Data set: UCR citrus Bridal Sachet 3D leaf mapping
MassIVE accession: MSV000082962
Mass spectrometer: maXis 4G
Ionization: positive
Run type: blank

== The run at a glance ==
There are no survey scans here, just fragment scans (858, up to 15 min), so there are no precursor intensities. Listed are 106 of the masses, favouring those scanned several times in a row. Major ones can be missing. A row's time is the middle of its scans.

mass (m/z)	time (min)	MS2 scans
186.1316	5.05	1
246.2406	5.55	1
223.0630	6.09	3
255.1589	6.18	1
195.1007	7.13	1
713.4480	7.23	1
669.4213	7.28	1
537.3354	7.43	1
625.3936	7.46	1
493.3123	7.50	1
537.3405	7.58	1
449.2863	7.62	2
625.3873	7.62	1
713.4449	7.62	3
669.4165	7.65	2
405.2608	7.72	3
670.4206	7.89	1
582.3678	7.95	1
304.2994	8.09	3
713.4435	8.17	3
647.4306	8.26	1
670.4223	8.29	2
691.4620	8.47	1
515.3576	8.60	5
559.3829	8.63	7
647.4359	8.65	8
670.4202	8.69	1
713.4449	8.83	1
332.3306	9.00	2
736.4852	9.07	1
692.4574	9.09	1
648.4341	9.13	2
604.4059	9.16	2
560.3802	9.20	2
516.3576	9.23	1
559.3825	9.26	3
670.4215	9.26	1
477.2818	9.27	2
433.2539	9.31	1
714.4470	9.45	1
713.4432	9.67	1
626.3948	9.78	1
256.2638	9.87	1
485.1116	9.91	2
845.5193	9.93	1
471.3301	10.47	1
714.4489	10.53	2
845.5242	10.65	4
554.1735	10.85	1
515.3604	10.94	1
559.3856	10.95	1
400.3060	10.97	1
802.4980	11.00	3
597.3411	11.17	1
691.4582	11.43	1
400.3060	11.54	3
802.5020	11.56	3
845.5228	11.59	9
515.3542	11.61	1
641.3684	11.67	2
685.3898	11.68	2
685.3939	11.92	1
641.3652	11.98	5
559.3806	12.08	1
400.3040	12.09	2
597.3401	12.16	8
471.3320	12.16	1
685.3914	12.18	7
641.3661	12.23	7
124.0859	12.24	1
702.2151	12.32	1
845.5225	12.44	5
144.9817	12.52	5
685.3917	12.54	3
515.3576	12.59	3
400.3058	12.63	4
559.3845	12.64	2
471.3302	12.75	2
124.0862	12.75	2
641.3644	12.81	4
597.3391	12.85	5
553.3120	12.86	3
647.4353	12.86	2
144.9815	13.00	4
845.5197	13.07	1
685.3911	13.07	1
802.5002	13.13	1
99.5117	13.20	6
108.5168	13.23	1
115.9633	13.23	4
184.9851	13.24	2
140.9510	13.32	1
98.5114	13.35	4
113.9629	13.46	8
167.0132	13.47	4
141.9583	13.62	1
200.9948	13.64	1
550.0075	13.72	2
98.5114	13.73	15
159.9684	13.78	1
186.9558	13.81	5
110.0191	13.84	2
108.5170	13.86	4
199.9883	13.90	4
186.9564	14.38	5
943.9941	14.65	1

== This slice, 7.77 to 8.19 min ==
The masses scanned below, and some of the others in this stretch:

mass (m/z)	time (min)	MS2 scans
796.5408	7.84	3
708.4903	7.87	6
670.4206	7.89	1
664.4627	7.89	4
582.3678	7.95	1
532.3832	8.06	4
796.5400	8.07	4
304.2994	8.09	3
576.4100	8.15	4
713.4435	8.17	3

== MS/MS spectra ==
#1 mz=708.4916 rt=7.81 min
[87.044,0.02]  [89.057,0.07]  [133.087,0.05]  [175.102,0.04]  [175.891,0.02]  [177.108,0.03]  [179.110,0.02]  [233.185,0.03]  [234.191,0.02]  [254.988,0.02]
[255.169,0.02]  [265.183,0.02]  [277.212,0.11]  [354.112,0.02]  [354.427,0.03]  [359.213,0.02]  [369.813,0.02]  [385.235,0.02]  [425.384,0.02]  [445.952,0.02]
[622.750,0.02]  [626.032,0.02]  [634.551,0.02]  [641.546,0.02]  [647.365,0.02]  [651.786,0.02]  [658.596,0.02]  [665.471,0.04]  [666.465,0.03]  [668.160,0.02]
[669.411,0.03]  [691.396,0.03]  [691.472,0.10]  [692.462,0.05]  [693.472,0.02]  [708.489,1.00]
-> Composition C36H70NO12+; not identified further. This scan alone may not settle the call.

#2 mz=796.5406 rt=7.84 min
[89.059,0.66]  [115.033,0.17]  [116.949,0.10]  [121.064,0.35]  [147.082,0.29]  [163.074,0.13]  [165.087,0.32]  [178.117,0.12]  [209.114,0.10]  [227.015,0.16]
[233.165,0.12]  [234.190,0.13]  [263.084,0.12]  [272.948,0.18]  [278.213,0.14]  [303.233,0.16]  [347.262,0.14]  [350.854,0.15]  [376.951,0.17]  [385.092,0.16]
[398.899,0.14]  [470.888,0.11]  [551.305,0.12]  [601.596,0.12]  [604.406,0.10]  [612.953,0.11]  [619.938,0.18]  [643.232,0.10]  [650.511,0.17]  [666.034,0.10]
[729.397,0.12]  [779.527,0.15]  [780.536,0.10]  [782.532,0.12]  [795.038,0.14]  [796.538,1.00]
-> Tentative composition C40H78NO14+. This scan alone may not settle the call. Some main peaks are unassigned, so the spectrum may be mixed.

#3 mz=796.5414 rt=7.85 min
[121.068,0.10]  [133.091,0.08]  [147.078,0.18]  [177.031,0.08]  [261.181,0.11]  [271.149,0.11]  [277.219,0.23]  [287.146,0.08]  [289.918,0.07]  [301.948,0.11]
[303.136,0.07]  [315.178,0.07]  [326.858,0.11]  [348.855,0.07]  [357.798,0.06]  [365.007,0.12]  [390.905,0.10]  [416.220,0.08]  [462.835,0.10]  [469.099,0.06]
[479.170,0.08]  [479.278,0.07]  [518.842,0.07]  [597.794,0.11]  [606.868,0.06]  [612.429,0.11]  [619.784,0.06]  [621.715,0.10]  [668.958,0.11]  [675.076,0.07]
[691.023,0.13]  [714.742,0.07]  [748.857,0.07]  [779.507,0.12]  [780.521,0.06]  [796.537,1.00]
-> Tentative composition C40H78NO14+. This scan alone may not settle the call.

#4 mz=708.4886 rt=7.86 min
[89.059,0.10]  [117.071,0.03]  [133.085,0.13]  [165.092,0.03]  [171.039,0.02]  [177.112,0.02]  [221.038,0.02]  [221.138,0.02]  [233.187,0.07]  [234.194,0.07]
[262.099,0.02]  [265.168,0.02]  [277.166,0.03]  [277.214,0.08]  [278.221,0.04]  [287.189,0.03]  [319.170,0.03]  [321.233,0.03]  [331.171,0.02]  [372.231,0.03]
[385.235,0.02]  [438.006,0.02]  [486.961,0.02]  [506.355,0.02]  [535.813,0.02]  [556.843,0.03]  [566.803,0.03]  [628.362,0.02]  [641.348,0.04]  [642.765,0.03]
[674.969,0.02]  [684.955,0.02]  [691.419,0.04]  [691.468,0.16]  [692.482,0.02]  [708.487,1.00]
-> Tentative composition C36H70NO12+. This scan alone may not settle the call.

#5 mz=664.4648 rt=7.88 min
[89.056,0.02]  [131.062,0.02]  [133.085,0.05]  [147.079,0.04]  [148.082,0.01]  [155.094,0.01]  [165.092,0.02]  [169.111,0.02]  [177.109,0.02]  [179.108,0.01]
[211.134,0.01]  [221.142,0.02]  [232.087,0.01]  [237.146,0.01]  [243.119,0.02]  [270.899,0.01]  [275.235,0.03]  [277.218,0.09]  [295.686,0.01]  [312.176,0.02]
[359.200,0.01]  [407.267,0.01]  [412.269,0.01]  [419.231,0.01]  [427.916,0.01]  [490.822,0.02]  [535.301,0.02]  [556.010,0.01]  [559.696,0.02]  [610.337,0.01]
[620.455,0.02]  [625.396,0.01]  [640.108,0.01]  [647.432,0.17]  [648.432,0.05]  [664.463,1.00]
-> Tentative composition C34H66NO11+. Another ion of the same compound would help confirm this.
Peaks: 133.085: C6H13O3+; 147.079: C10H11O+; 211.134: C12H19O3+; 237.146: C14H21O3+; 275.235: C19H31O+; 359.200: C25H27O2+; 647.432: C34H63O11+ (NH3 lost); 648.432: C33H62NO11+ (CH4 lost); 664.463: C34H66NO11+ precursor

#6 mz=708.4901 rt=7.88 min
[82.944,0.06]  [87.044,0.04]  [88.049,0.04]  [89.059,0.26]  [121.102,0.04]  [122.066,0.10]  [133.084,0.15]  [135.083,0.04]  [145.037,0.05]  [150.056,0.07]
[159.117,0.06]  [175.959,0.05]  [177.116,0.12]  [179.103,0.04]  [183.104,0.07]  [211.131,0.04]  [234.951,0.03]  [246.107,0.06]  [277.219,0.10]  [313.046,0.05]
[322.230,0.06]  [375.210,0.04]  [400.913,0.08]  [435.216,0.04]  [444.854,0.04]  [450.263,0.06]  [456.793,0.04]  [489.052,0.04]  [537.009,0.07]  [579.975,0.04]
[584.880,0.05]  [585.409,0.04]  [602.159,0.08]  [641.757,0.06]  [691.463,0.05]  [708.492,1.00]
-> Composition C36H70NO12+; not identified further. This scan alone may not settle the call.
Peaks: 87.044: C4H7O2+; 89.059: C4H9O2+; 121.102: C9H13+; 133.084: C6H13O3+; 150.056: C8H8NO2+; 159.117: C12H15+; 211.131: C12H19O3+; 375.210: C29H27+; 691.463: C36H67O12+ (NH3 lost); 708.492: C36H70NO12+ precursor

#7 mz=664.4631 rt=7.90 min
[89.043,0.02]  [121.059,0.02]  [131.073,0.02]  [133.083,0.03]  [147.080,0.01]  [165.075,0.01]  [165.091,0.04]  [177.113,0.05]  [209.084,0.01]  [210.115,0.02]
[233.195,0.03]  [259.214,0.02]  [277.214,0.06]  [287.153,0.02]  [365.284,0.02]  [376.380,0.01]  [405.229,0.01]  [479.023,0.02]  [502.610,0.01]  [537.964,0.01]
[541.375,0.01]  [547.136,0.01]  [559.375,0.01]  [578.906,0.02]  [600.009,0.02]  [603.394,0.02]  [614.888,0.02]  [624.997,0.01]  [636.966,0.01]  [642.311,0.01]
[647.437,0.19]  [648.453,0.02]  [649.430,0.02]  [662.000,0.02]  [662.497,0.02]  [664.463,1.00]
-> Tentative composition C34H66NO11+. Another ion of the same compound would help confirm this.
Peaks: 147.080: C10H11O+; 277.214: C18H29O2+; 365.284: C26H37O+; 647.437: C34H63O11+ (NH3 lost); 664.463: C34H66NO11+ precursor

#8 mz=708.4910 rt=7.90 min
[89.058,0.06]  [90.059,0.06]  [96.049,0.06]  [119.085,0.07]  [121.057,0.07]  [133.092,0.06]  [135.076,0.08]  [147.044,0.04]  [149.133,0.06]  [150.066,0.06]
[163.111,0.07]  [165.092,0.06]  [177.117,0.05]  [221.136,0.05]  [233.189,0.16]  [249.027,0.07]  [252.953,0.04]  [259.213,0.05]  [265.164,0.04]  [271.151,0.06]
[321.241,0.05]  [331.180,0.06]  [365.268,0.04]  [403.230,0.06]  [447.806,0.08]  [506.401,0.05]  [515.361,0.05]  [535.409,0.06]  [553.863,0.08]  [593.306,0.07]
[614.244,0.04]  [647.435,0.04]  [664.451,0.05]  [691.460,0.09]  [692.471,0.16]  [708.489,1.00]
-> Composition C36H70NO12+; not identified further. This scan alone may not settle the call.
Peaks: 119.085: C9H11+; 147.044: C9H7O2+; 149.133: C11H17+; 163.111: C11H15O+; 221.136: C10H21O5+; 265.164: C12H25O6+; 271.151: C14H23O5+; 321.241: C20H33O3+; 365.268: C22H37O4+; 403.230: C20H35O8+; 506.401: C27H56NO7+; 647.435: C34H63O11+ (C2H7NO lost); 691.460: C36H67O12+ (NH3 lost); 708.489: C36H70NO12+ precursor

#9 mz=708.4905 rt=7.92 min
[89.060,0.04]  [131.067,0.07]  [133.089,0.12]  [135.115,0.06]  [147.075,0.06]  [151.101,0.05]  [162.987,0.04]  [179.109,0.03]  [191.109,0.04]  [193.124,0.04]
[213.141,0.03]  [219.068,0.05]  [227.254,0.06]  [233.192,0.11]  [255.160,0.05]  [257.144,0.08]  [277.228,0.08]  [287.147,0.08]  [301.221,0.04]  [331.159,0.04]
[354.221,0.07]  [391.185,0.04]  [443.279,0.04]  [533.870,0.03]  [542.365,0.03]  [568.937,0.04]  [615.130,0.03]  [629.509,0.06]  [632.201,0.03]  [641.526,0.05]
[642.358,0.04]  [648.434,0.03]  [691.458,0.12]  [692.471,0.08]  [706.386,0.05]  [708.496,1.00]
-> Neutral losses: NH3 to 691.458. Small ions: 147.075 C5H11N2O3+, 89.060 C4H9O2+. Formula: undetermined. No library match.

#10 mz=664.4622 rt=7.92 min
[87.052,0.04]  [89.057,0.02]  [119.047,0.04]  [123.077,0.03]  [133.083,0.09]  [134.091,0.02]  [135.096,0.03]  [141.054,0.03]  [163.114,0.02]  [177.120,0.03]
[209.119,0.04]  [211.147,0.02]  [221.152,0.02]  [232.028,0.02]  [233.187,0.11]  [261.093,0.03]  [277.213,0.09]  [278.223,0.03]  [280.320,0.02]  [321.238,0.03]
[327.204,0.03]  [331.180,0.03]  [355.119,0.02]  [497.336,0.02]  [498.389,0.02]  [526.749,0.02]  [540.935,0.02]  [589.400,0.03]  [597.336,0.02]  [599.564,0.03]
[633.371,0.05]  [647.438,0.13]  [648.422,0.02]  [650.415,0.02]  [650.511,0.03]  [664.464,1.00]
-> Tentative composition C34H66NO11+.

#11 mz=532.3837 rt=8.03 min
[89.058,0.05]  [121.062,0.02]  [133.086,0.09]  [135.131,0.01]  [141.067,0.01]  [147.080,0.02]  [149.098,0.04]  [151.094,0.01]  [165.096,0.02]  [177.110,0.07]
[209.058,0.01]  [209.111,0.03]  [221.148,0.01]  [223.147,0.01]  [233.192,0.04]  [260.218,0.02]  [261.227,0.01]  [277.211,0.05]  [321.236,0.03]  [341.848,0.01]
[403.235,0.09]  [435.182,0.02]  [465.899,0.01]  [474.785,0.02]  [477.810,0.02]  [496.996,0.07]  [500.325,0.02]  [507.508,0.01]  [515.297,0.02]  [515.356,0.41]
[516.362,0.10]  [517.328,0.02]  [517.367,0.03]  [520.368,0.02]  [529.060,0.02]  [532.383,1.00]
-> Tentatively CC(C)(C)CC(C)(C)c1ccc(OCCOCCOCCOCCOCCOCCOCCO)cc1 (C28H50O8, [M+NH4]+). Class: Benzene and substituted derivatives. This scan alone may not settle the call.
Peaks: 147.080: C10H11O+; 403.235: C20H35O8+ (C8H19N lost); 515.356: C28H51O8+ (NH3 lost); 532.383: C28H54NO8+ precursor
Candidates for C28H50O8 [M+NH4]+, with the chance of each: CC(C)(C)CC(C)(C)c1ccc(OCCOCCOCCOCCOCCOCCOCCO)cc1 0.61; CCCCCCCCc1ccc(OCCOCCOCCOCCOCCOCCOCCO)cc1 0.03; not listed 0.36

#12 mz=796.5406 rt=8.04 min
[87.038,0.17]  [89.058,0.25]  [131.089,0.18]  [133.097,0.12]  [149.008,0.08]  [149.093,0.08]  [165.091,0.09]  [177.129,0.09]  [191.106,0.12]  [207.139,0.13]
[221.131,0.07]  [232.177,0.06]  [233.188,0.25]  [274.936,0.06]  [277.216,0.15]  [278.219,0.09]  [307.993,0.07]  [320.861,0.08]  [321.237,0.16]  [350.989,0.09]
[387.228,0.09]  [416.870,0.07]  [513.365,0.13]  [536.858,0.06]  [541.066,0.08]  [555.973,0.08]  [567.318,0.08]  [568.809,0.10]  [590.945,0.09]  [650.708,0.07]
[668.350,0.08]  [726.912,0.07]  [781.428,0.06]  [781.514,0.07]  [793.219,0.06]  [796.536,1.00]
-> Tentative composition C40H78NO14+. This scan alone may not settle the call.

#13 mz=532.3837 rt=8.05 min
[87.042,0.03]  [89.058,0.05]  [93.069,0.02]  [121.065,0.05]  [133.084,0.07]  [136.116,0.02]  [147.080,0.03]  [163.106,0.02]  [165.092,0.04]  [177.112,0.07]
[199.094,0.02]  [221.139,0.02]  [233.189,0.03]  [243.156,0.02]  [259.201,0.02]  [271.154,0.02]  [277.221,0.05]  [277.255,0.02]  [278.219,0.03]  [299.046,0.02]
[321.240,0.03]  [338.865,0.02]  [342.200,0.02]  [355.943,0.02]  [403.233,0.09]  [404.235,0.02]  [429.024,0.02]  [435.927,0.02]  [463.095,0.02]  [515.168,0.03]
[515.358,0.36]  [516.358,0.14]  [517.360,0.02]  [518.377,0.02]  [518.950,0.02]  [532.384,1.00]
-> Likely CC(C)(C)CC(C)(C)c1ccc(OCCOCCOCCOCCOCCOCCOCCO)cc1 (C28H50O8, [M+NH4]+). Class: Benzene and substituted derivatives.
Peaks: 93.069: C7H9+; 147.080: C10H11O+; 199.094: C10H15O4+; 243.156: C13H23O4+; 271.154: C14H23O5+; 403.233: C20H35O8+ (C8H19N lost); 515.358: C28H51O8+ (NH3 lost); 532.384: C28H54NO8+ precursor
Candidates for C28H50O8 [M+NH4]+, with the chance of each: CC(C)(C)CC(C)(C)c1ccc(OCCOCCOCCOCCOCCOCCOCCO)cc1 0.73; CCCCCC(C)(C)c1ccc(OCCOCCOCCOCCOCCOCCOCCO)cc1 0.04; not listed 0.23

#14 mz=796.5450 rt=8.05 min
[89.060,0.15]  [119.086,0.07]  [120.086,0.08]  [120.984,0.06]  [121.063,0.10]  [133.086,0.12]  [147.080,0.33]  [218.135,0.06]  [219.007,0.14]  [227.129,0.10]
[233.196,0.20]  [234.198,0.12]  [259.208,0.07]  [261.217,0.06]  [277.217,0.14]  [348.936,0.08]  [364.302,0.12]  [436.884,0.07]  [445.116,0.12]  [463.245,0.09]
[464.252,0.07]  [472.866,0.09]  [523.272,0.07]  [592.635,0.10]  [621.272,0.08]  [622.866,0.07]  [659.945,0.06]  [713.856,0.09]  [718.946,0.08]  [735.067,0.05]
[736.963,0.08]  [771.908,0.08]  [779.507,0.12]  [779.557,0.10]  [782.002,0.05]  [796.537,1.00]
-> Tentative composition C40H78NO14+. This scan alone may not settle the call.
Peaks: 89.060: C4H9O2+; 119.086: C9H11+; 133.086: C6H13O3+; 147.080: C10H11O+; 277.217: C18H29O2+; 364.302: C19H42NO5+; 523.272: C24H43O12+; 779.507: C40H75O14+ (NH3 lost); 796.537: C40H78NO14+ precursor
Candidates for C40H74O14 [M+NH4]+, with the chance of each: Triton X-100.13, CC(C)(C)CC(C)(C)c1ccc(OCCOCCOCCOCCOCCOCCOCCOCCOCCOCCOCCOCCOCCO)cc1 0.13; CCCCCCCCc1ccc(OCCOCCOCCOCCOCCOCCOCCOCCOCCOCCOCCOCCOCCO)cc1 0.07; not listed 0.80

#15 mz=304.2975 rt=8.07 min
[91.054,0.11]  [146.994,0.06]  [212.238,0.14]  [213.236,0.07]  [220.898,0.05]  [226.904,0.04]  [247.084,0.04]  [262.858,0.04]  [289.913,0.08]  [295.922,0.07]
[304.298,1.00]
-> [M]+ of C21H38N; a weak lead is Benzododecinium, CCCCCCCCCCCC[N+](C)(C)Cc1ccccc1 or something close to it.

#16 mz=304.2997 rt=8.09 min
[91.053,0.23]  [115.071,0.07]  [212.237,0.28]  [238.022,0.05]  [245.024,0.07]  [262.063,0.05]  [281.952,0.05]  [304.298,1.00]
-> Composition C21H38N+; not identified further. Class: Benzene and substituted derivatives.
Peaks: 91.053: C7H7+; 212.237: C14H30N+ (C7H8 lost); 304.298: C21H38N+ precursor

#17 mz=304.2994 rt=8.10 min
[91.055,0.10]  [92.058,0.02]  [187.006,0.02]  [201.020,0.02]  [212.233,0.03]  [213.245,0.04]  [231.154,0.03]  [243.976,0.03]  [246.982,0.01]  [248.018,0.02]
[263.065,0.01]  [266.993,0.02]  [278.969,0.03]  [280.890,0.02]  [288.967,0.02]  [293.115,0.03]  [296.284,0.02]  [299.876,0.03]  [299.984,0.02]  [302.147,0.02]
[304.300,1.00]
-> Composition C21H38N+; not identified further.

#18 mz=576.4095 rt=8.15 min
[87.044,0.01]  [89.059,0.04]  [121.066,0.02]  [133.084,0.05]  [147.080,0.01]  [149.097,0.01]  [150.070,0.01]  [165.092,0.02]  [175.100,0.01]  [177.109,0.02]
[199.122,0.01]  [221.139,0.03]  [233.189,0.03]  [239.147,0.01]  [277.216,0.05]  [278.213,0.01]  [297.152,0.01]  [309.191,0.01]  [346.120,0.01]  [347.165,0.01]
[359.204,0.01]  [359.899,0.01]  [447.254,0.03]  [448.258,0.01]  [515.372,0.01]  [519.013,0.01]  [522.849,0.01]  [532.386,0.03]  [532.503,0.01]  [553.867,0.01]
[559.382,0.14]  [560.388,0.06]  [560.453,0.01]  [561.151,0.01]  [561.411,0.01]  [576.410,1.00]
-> Composition C30H58NO9+; not identified further. Class: Benzene and substituted derivatives.
Peaks: 87.044: C4H7O2+; 89.059: C4H9O2+; 133.084: C6H13O3+; 147.080: C10H11O+; 149.097: C10H13O+; 239.147: C10H23O6+; 277.216: C18H29O2+; 278.213: C17H28NO2+; 297.152: C12H25O8+; 309.191: C14H29O7+; 359.204: C18H31O7+; 447.254: C22H39O9+ (C8H19N lost); 532.386: C28H54NO8+ (C2H4O lost); 559.382: C30H55O9+ (NH3 lost); 576.410: C30H58NO9+ precursor

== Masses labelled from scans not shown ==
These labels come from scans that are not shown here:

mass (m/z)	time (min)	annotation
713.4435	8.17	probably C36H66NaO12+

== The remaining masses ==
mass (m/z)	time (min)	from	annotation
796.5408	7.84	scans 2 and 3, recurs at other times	tentatively C40H78NO14+ (the spectrum may be mixed) (perhaps background, or a peak's tail)
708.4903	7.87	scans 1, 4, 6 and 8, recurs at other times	probably C36H70NO12+ (perhaps background, or a peak's tail)
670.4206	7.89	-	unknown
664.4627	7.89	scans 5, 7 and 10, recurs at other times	tentatively C34H66NO11+ (perhaps background, or a peak's tail)
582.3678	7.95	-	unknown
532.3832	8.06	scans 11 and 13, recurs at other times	likely CC(C)(C)CC(C)(C)c1ccc(OCCOCCOCCOCCOCCOCCOCCO)cc1, C28H50O8 [M+NH4]+, usually a lab contaminant (perhaps background, or a peak's tail)
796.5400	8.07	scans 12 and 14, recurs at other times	tentatively C40H78NO14+ (perhaps background, or a peak's tail)
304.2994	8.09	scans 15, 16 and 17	tentatively Benzododecinium or an isomer, C21H38N [M]+, usually a lab contaminant
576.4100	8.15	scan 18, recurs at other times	C30H58NO9+ (perhaps background, or a peak's tail)